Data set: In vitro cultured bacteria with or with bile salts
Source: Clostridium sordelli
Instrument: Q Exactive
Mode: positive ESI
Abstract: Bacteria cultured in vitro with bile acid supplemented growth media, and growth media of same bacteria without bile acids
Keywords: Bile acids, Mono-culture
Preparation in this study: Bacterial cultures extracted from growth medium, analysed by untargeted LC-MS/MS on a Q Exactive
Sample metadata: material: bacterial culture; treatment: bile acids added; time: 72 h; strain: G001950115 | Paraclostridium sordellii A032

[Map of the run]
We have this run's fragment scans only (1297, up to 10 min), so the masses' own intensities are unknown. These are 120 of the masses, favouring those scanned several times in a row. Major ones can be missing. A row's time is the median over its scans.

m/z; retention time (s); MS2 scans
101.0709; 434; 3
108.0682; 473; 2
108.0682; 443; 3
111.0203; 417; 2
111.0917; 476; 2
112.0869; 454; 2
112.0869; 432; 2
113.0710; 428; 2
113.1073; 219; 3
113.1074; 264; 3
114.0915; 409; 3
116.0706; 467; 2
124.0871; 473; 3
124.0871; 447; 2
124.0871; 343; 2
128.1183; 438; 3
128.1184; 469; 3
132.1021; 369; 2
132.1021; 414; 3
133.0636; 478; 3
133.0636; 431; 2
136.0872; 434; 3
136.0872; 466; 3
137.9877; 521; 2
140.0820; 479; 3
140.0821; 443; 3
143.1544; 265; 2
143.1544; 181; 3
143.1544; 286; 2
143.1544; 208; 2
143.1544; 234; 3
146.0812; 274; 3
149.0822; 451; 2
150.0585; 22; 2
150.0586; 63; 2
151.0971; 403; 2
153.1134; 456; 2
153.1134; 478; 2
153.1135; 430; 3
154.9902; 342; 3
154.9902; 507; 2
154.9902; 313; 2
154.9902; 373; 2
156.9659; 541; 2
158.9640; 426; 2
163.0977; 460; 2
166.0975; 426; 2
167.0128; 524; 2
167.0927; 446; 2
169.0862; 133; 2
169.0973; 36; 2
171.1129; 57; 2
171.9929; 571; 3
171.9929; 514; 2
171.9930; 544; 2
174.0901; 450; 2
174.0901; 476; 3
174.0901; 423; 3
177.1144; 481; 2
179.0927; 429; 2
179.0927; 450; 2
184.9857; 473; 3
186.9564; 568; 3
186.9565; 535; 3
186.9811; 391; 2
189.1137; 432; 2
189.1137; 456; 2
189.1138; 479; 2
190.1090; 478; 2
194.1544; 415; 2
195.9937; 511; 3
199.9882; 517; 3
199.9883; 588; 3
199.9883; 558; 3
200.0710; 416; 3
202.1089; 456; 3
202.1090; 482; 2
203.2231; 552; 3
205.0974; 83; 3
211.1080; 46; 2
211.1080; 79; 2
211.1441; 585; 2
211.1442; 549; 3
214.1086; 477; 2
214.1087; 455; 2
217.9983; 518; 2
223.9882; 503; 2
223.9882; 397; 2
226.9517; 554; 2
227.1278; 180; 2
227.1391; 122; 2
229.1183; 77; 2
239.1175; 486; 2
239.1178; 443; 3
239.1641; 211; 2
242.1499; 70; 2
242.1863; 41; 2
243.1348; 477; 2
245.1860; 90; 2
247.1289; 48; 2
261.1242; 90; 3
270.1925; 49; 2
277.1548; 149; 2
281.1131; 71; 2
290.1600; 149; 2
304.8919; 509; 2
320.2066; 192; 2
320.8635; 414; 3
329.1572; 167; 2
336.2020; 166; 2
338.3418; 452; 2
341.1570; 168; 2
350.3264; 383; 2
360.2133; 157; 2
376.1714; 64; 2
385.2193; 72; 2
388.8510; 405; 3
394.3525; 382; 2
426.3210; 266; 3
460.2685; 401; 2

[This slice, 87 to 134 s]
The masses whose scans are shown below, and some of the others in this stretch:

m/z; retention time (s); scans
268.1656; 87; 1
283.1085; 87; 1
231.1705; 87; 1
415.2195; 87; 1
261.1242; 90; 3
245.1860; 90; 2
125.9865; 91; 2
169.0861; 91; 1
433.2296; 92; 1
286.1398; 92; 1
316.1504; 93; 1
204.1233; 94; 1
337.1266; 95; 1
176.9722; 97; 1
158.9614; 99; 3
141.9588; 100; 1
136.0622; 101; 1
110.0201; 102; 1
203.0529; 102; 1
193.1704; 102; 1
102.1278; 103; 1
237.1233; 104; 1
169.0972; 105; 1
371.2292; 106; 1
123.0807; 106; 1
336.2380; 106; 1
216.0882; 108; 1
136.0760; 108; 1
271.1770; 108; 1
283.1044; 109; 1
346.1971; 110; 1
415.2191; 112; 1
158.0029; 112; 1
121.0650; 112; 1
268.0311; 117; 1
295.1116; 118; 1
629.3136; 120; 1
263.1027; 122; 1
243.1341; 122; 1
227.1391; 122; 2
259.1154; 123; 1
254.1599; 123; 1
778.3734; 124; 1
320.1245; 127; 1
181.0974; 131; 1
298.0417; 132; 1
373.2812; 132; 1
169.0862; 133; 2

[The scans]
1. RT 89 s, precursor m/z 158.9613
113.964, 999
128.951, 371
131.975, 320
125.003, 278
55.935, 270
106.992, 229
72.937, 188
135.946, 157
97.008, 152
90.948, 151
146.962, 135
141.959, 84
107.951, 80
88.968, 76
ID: Likely salt cluster ion.

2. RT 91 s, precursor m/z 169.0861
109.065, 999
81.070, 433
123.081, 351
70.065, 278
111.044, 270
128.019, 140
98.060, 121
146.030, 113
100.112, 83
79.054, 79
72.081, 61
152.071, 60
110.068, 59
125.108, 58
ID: Neutral losses: CH2O2 to 123.081, C2H4O2 to 109.065. Small ions: 123.081 C8H11O+, 111.044 C6H7O2+, 109.065 C7H9O+, 98.060 C5H8NO+, 81.070 C6H9+, 79.054 C6H7+. No formula scored well. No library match.

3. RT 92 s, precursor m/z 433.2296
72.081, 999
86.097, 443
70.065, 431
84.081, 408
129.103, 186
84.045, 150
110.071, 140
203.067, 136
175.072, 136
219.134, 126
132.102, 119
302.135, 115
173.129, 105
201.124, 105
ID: Ion C18H33N4O8+, likely [M+H]+ of C18H32N4O8; structure open. Likely class: Polypeptides.
Peak assignments:
- 70.065 = C4H8N+
- 72.081 = C4H10N+
- 84.045 = C4H6NO+
- 84.081 = C5H10N+
- 86.097 = C5H12N+
- 110.071 = C5H8N3+
- 129.103 = C6H13N2O+
- 132.102 = C6H14NO2+
- 173.129 = C8H17N2O2+
- 175.072 = C6H11N2O4+
- 201.124 = C9H17N2O3+
- 203.067 = C7H11N2O5+
- 219.134 = C9H19N2O4+
- 302.135 = C12H20N3O6+

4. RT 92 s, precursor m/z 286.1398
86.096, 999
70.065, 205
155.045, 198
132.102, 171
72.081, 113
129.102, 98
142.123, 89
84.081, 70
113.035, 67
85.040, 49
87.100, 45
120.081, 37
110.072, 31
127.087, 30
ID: Ion C12H20N3O5+, likely [M+H]+ of C12H19N3O5; structure open. Likely class: Carboxylic acids and derivatives.
Peak assignments:
- 70.065 = C4H8N+
- 72.081 = C4H10N+
- 84.081 = C5H10N+
- 85.040 = C3H5N2O+
- 86.096 = C5H12N+
- 113.035 = C4H5N2O2+
- 129.102 = C6H13N2O+
- 132.102 = C6H14NO2+
- 142.123 = C8H16NO+
- 155.045 = C6H7N2O3+
Structure candidates for C12H19N3O5 [M+H]+, most likely first:
- 0.26 CC(C)CC(NC(=O)CCC1NC(=O)NC1=O)C(=O)O
- 0.74 other

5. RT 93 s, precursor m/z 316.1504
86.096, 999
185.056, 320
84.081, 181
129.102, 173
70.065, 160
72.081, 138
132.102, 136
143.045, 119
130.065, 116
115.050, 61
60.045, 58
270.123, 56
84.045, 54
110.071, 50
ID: Ion C13H22N3O6+, likely [M+H]+ of C13H21N3O6; structure open. Likely class: Carboxylic acids and derivatives.
Peak assignments:
- 60.045 = C2H6NO+
- 70.065 = C4H8N+
- 72.081 = C4H10N+
- 84.045 = C4H6NO+
- 84.081 = C5H10N+
- 86.096 = C5H12N+
- 110.071 = C5H8N3+
- 115.050 = C4H7N2O2+
- 129.102 = C6H13N2O+
- 130.065 = C9H8N+
- 132.102 = C6H14NO2+
- 143.045 = C5H7N2O3+
- 185.056 = C7H9N2O4+

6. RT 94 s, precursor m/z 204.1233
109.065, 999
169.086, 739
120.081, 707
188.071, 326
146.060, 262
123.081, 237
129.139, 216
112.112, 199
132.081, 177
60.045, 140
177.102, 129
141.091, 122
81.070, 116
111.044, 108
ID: Ion formula C9H18NO4+; adduct and structure open.
Peak assignments:
- 81.070 = C6H9+
- 109.065 = C7H9O+
- 111.044 = C6H7O2+
- 123.081 = C8H11O+
- 141.091 = C8H13O2+ (CH5NO2 lost)
- 169.086 = C9H13O3+ (H2O + NH3 lost)

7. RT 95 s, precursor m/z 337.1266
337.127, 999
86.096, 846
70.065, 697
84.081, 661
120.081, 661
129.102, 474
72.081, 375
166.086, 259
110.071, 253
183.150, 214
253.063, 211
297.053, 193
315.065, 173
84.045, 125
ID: Small ions: 129.102 C6H13N2O+, 120.081 C8H10N+, 110.071 C5H8N3+, 86.096 C5H12N+, 84.081 C5H10N+, 84.045 C4H6NO+, 72.081 C4H10N+, 70.065 C4H8N+. No formula scored well. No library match.

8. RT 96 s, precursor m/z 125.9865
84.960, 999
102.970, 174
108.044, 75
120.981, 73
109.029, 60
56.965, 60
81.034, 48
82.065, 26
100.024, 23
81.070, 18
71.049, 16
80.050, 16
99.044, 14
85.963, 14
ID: Reads as calcium adduct ion (CaC3H4NO2+).

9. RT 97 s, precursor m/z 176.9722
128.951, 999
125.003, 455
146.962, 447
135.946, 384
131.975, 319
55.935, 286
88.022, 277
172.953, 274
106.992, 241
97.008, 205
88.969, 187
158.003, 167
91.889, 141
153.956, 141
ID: Likely inorganic or metal-containing ion.

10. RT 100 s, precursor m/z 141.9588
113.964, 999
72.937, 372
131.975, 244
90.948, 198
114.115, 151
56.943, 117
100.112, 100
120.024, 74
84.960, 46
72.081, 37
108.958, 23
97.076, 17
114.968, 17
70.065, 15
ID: Likely inorganic or metal-containing ion.

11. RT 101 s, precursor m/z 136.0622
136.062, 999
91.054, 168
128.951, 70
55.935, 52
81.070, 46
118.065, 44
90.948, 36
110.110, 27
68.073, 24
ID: Best ion formula, uncertain: C5H6N5+.

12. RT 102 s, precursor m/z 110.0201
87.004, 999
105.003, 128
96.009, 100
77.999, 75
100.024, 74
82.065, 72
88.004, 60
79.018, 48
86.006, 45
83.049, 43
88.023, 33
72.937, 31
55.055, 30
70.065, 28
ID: Likely inorganic or metal-containing ion.

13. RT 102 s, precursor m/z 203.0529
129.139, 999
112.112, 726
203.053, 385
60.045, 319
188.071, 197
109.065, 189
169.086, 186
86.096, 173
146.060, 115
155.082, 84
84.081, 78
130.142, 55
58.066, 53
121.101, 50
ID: Small ions: 60.045 C2H6NO+. No formula scored well. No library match.

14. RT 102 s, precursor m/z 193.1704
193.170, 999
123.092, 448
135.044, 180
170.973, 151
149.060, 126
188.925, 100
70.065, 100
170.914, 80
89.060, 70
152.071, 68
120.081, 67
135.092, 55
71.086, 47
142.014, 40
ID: Best ion formula, uncertain: C12H21N2+. This spectrum alone may not be enough to confirm it.

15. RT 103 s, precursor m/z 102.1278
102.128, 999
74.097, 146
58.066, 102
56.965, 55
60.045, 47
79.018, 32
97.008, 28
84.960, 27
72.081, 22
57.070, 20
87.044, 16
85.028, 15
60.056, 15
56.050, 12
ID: Ion C6H16N+, likely [M+H]+ of C6H15N; structure open. Likely class: Organonitrogen compounds.
Peak assignments:
- 57.070 = C4H9+ (C2H7N lost)
- 58.066 = C3H8N+ (C3H8 lost)
- 72.081 = C4H10N+ (C2H6 lost)
- 74.097 = C4H12N+ (C2H4 lost)
- 102.128 = C6H16N+ precursor
Structure candidates for C6H15N [M+H]+, most likely first:
- 0.44 Triethylamine, CCN(CC)CC
- 0.56 other

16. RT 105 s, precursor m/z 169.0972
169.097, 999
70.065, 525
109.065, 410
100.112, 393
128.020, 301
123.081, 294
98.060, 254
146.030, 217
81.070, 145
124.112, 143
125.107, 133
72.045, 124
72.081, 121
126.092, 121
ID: Ion C8H13N2O2+, likely [M+H]+ of C8H12N2O2; structure open.
Peak assignments:
- 70.065 = C4H8N+ (C4H5NO2 lost)
- 72.045 = C3H6NO+ (C5H7NO lost)
- 72.081 = C4H10N+ (C4H3NO2 lost)
- 81.070 = C6H9+ (C2H4N2O2 lost)
- 98.060 = C5H8NO+ (C3H5NO lost)
- 109.065 = C7H9O+ (CH4N2O lost)
- 125.107 = C7H13N2+ (CO2 lost)
- 126.092 = C7H12NO+ (HNCO lost)
- 169.097 = C8H13N2O2+ precursor
Structure candidates for C8H12N2O2 [M+H]+, most likely first:
- 0.18 Cyclo(-Ala-Pro), CC1N=C(O)C2CCCN2C1=O
- 0.03 N-prop-2-enoylpyrrolidine-2-carboxamide, C=CC(=O)NC(=O)C1CCCN1
- 0.79 other

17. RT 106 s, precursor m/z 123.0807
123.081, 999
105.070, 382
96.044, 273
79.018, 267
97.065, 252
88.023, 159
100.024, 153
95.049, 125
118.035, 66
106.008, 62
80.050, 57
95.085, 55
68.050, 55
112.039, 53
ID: Ion C8H11O+, likely [M+H]+ of C8H10O; structure open.

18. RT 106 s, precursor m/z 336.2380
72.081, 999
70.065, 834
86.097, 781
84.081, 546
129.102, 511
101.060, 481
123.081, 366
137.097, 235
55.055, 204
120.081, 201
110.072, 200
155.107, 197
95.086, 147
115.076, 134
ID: Best ion formula, uncertain: C16H34NO6+. This spectrum alone may not be enough to confirm it.
Peak assignments:
- 55.055 = C4H7+
- 70.065 = C4H8N+
- 72.081 = C4H10N+
- 84.081 = C5H10N+
- 86.097 = C5H12N+
- 95.086 = C7H11+
- 101.060 = C5H9O2+
- 115.076 = C6H11O2+
- 120.081 = C8H10N+
- 123.081 = C8H11O+
- 137.097 = C9H13O+
- 155.107 = C9H15O2+

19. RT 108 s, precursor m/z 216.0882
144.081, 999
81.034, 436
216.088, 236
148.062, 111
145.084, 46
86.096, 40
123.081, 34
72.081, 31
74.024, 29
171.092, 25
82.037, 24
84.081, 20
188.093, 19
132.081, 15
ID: Ion formula C10H10N5O+; adduct and structure open.

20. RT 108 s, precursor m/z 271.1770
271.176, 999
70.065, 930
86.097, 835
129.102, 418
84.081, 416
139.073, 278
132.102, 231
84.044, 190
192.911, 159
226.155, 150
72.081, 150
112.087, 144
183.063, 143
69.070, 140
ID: Best ion formula, uncertain: C12H23N4O3+.
Peak assignments:
- 69.070 = C5H9+
- 70.065 = C4H8N+
- 72.081 = C4H10N+
- 84.044 = C4H6NO+
- 84.081 = C5H10N+
- 86.097 = C5H12N+
- 112.087 = C5H10N3+
- 129.102 = C6H13N2O+
- 132.102 = C6H14NO2+
- 139.073 = C6H9N3O+•
- 226.155 = C11H20N3O2+ (CH3NO lost)
- 271.176 = C12H23N4O3+ precursor

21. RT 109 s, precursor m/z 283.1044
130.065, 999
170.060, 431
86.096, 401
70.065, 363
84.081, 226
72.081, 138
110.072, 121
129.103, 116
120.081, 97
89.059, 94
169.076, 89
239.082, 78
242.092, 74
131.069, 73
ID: Tentatively cyclo(tyrosyl-prolyl), O=C1NC(Cc2ccc(O)cc2)C(=O)N2CCCC12 or a related isomer (C14H16N2O3, [M+Na]+). Another ion of the same compound would help confirm this.
Peak assignments:
- 70.065 = C4H8N+
- 72.081 = C4H10N+
- 84.081 = C5H10N+
- 86.096 = C5H12N+
- 120.081 = C8H10N+
- 129.103 = C6H13N2O+
- 130.065 = C9H8N+
- 169.076 = C11H9N2+
- 170.060 = C11H8NO+

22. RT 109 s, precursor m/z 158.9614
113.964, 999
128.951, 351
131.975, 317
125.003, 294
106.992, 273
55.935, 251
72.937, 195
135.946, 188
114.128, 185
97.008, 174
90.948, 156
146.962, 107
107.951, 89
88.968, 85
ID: Likely salt cluster ion.

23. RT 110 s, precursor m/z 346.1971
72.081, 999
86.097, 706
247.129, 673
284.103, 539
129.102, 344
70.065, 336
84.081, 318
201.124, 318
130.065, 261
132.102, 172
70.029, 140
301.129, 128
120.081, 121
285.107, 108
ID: Ion C15H28N3O6+, likely [M+H]+ of C15H27N3O6; structure open.
Peak assignments:
- 70.029 = C3H4NO+
- 70.065 = C4H8N+
- 72.081 = C4H10N+
- 84.081 = C5H10N+
- 86.097 = C5H12N+
- 120.081 = C8H10N+
- 129.102 = C6H13N2O+
- 130.065 = C9H8N+
- 132.102 = C6H14NO2+
- 201.124 = C9H17N2O3+
- 247.129 = C10H19N2O5+ (C5H9NO lost)
Structure candidates for C15H27N3O6 [M+H]+, most likely first:
- 0.15 Val-Asp-Ile, CCC(C)C(NC(=O)C(CC(=O)O)NC(=O)C(N)C(C)C)C(=O)O
- 0.11 Val-Asp-Leu, CC(C)CC(NC(=O)C(CC(=O)O)NC(=O)C(N)C(C)C)C(=O)O
- 0.06 Leu-Asp-Val, CC(C)CC(N)C(=O)NC(CC(=O)O)C(=O)NC(C(=O)O)C(C)C
- 0.04 Ile-Asp-Val, CCC(C)C(N)C(=O)NC(CC(=O)O)C(=O)NC(C(=O)O)C(C)C
- 0.04 Val-Ile-Asp, CCC(C)C(NC(=O)C(N)C(C)C)C(=O)NC(CC(=O)O)C(=O)O
- 0.60 other

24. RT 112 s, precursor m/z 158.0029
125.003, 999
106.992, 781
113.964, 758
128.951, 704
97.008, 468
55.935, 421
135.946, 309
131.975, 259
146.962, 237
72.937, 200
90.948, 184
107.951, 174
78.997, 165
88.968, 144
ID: Likely inorganic or metal-containing ion. A better scan would help confirm this.

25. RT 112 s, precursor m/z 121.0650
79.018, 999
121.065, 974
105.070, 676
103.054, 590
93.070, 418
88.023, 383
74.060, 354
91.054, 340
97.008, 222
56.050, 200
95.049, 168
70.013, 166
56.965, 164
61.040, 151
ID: Ion formula C8H9O+; adduct and structure open.
Peak assignments:
- 79.018 = C5H3O+ (C3H6 lost)
- 91.054 = C7H7+ (CH2O lost)
- 93.070 = C7H9+ (CO lost)
- 95.049 = C6H7O+ (C2H2 lost)
- 103.054 = C8H7+ (H2O lost)
- 121.065 = C8H9O+ precursor

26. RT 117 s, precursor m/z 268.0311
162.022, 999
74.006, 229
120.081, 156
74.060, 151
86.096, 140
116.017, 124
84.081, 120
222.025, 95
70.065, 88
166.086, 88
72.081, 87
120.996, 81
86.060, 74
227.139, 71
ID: Ion C8H14NO5S2+, likely [M+H]+ of C8H13NO5S2; structure open. Likely class: Carboxylic acids and derivatives.
Peak assignments:
- 70.065 = C4H8N+
- 72.081 = C4H10N+
- 74.006 = C2H4NS+
- 74.060 = C3H8NO+
- 84.081 = C5H10N+
- 86.060 = C4H8NO+
- 86.096 = C5H12N+
- 116.017 = C4H6NOS+
- 120.081 = C8H10N+
- 120.996 = C3H5O3S+
- 162.022 = C5H8NO3S+
- 222.025 = C7H12NO3S2+ (CH2O2 lost)

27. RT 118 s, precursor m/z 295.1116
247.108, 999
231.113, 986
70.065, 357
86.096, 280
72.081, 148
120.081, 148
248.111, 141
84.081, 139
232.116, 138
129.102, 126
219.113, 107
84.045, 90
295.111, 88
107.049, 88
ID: Tentatively CSCCC1NC(=O)C(Cc2ccc(O)cc2)NC1=O or a related isomer (C14H18N2O3S, [M+H]+).
Peak assignments:
- 70.065 = C4H8N+
- 72.081 = C4H10N+
- 84.045 = C4H6NO+
- 84.081 = C5H10N+
- 86.096 = C5H12N+
- 107.049 = C7H7O+
- 120.081 = C8H10N+
- 129.102 = C6H13N2O+
- 219.113 = C12H15N2O2+ (C2H4OS lost)
- 231.113 = C13H15N2O2+ (CH4OS lost)
- 247.108 = C13H15N2O3+ (CH4S lost)
- 295.111 = C14H19N2O3S+ precursor

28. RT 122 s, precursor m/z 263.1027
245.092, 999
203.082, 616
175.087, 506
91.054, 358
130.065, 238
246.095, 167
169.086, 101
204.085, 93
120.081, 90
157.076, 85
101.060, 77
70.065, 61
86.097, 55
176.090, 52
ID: Tentatively O=C(O)CC1NC(=O)C(Cc2ccccc2)NC1=O or a related isomer (C13H14N2O4, [M+H]+). Likely class: Carboxylic acids and derivatives.
Peak assignments:
- 70.065 = C4H8N+
- 91.054 = C7H7+
- 101.060 = C5H9O2+
- 120.081 = C8H10N+
- 130.065 = C9H8N+
- 157.076 = C10H9N2+
- 169.086 = C9H13O3+ (C4H2N2O lost)
- 175.087 = C10H11N2O+ (C3H4O3 lost)
- 203.082 = C11H11N2O2+ (C2H4O2 lost)
- 245.092 = C13H13N2O3+ (H2O lost)

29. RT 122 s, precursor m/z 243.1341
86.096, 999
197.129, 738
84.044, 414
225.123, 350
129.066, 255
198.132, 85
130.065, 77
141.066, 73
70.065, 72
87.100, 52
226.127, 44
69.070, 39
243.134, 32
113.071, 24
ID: Ion C11H19N2O4+, likely [M+H]+ of C11H18N2O4; structure open. Likely class: Carboxylic acids and derivatives.
Peak assignments:
- 70.065 = C4H8N+
- 84.044 = C4H6NO+
- 86.096 = C5H12N+
- 129.066 = C5H9N2O2+
- 130.065 = C9H8N+
- 141.066 = C6H9N2O2+
- 197.129 = C10H17N2O2+ (CH2O2 lost)
- 225.123 = C11H17N2O3+ (H2O lost)
- 243.134 = C11H19N2O4+ precursor
Structure candidates for C11H18N2O4 [M+H]+, most likely first:
- 0.07 3-(5-butan-2-yl-3,6-dioxopiperazin-2-yl)propanoic acid, CCC(C)C1NC(=O)C(CCC(=O)O)NC1=O
- 0.06 PyroglutamylIsoleucine, CCC(C)C(NC(=O)C1CCC(=O)N1)C(=O)O
- 0.05 Pyroglutamylleucine, CC(C)CC(NC(=O)C1CCC(=O)N1)C(=O)O
- 0.82 other

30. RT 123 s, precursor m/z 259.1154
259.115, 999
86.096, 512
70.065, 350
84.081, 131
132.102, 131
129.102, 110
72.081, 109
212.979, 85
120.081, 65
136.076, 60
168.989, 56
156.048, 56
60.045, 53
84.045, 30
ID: Small ions: 136.076 C8H10NO+, 120.081 C8H10N+, 86.096 C5H12N+, 84.081 C5H10N+, 84.045 C4H6NO+, 72.081 C4H10N+, 70.065 C4H8N+, 60.045 C2H6NO+. No formula scored well. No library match.

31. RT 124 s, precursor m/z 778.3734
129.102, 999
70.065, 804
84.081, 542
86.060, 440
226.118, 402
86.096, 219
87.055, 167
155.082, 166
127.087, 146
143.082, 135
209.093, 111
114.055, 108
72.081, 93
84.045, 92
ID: Small ions: 155.082 C7H11N2O2+, 143.082 C6H11N2O2+, 129.102 C6H13N2O+, 127.087 C6H11N2O+, 114.055 C5H8NO2+, 87.055 C3H7N2O+, 86.096 C5H12N+, 86.060 C4H8NO+, 84.081 C5H10N+, 84.045 C4H6NO+, 72.081 C4H10N+, 70.065 C4H8N+. No formula scored well. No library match.

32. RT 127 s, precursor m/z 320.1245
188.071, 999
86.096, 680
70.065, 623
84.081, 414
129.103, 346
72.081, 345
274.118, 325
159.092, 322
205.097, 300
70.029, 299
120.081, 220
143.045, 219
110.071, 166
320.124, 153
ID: Tentatively aspartyltryptophan, NC(CC(=O)O)C(=O)NC(Cc1c[nH]c2ccccc12)C(=O)O or a related isomer (C15H17N3O5, [M+H]+). Likely class: Carboxylic acids and derivatives.
Peak assignments:
- 70.029 = C3H4NO+
- 70.065 = C4H8N+
- 72.081 = C4H10N+
- 84.081 = C5H10N+
- 86.096 = C5H12N+
- 110.071 = C5H8N3+
- 120.081 = C8H10N+
- 129.103 = C6H13N2O+
- 143.045 = C5H7N2O3+
- 159.092 = C10H11N2+
- 188.071 = C11H10NO2+
- 205.097 = C11H13N2O2+
- 274.118 = C14H16N3O3+ (CH2O2 lost)
- 320.124 = C15H18N3O5+ precursor

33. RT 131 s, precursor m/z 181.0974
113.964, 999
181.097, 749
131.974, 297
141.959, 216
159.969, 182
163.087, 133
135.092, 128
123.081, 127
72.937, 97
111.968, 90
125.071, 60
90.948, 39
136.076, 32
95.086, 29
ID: Ion formula C9H13N2O2+; adduct and structure open. May be an in-source fragment. Much of the strong signal is not assigned to this ion.

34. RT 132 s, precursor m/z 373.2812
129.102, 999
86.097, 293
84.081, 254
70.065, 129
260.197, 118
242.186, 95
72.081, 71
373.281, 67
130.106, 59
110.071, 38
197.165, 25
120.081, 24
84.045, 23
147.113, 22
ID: Tentatively Lys-Ile-Leu, CCC(C)C(NC(=O)C(N)CCCCN)C(=O)NC(CC(C)C)C(=O)O or a related isomer (C18H36N4O4, [M+H]+). Likely class: Polypeptides.
Peak assignments:
- 70.065 = C4H8N+
- 72.081 = C4H10N+
- 84.081 = C5H10N+
- 86.097 = C5H12N+
- 129.102 = C6H13N2O+
- 242.186 = C12H24N3O2+
- 260.197 = C12H26N3O3+
- 373.281 = C18H37N4O4+ precursor

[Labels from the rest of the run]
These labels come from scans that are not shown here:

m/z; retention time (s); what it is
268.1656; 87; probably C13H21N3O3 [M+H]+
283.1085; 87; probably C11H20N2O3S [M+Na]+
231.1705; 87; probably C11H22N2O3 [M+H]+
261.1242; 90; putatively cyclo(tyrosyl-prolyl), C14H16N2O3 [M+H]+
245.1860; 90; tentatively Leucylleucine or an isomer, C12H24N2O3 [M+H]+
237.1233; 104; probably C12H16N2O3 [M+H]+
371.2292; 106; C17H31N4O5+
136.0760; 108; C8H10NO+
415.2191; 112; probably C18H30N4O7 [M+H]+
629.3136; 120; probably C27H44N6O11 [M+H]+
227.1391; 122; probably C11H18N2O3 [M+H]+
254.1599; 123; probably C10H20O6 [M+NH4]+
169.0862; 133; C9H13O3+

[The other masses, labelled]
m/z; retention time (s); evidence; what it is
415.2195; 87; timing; probably [M+H-H2O]+ of the molecule that gives 433.2296 (C18H32N4O8)
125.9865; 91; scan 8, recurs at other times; probably a calcium adduct ion (perhaps background, or a peak's tail)
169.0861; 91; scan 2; unknown
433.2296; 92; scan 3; probably C18H32N4O8 [M+H]+
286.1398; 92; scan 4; probably C12H19N3O5 [M+H]+
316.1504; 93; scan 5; probably C13H21N3O6 [M+H]+
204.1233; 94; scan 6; C9H18NO4+
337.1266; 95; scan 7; unknown
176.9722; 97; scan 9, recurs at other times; probably an inorganic or metal-containing ion (perhaps background, or a peak's tail)
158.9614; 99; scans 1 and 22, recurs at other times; probably a salt cluster ion (perhaps background, or a peak's tail)
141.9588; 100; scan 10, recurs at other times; probably an inorganic or metal-containing ion (perhaps background, or a peak's tail)
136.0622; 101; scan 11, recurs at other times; tentatively C5H6N5+ (perhaps background, or a peak's tail)
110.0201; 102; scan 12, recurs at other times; probably an inorganic or metal-containing ion (perhaps background, or a peak's tail)
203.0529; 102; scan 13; unknown
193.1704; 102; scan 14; tentatively C12H21N2+
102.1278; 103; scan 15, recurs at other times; probably C6H15N [M+H]+ (perhaps background, or a peak's tail)
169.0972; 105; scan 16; probably C8H12N2O2 [M+H]+
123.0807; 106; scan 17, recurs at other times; probably C8H10O [M+H]+ (perhaps background, or a peak's tail)
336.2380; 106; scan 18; tentatively C16H34NO6+
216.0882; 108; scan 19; probably C10H10N5O+
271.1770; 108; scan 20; tentatively C12H23N4O3+
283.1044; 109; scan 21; tentatively cyclo(tyrosyl-prolyl) or an isomer, C14H16N2O3 [M+Na]+
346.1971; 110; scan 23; probably C15H27N3O6 [M+H]+
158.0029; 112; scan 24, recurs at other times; probably an inorganic or metal-containing ion (perhaps background, or a peak's tail)
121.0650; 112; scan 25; C8H9O+
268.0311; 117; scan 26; probably C8H13NO5S2 [M+H]+
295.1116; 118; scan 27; tentatively CSCCC1NC(=O)C(Cc2ccc(O)cc2)NC1=O or an isomer, C14H18N2O3S [M+H]+
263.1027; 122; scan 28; tentatively O=C(O)CC1NC(=O)C(Cc2ccccc2)NC1=O or an isomer, C13H14N2O4 [M+H]+
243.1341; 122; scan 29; probably C11H18N2O4 [M+H]+
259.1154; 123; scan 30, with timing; probably [M+Na]+ of the molecule that gives 254.1599 (C10H20O6)
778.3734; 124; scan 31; unknown
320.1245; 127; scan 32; tentatively aspartyltryptophan or an isomer, C15H17N3O5 [M+H]+
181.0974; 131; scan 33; probably C9H13N2O2+ (the spectrum may be mixed)
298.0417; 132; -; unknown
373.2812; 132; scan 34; tentatively Lys-Ile-Leu or an isomer, C18H36N4O4 [M+H]+

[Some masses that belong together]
- At 92 s, 2 masses probably come from one molecule, C18H32N4O8: 433.2296 [M+H]+ and 415.2195 [M+H-H2O]+.
- At 123 s, 2 masses probably come from one molecule, C10H20O6: 254.1599 [M+NH4]+ and 259.1154 [M+Na]+.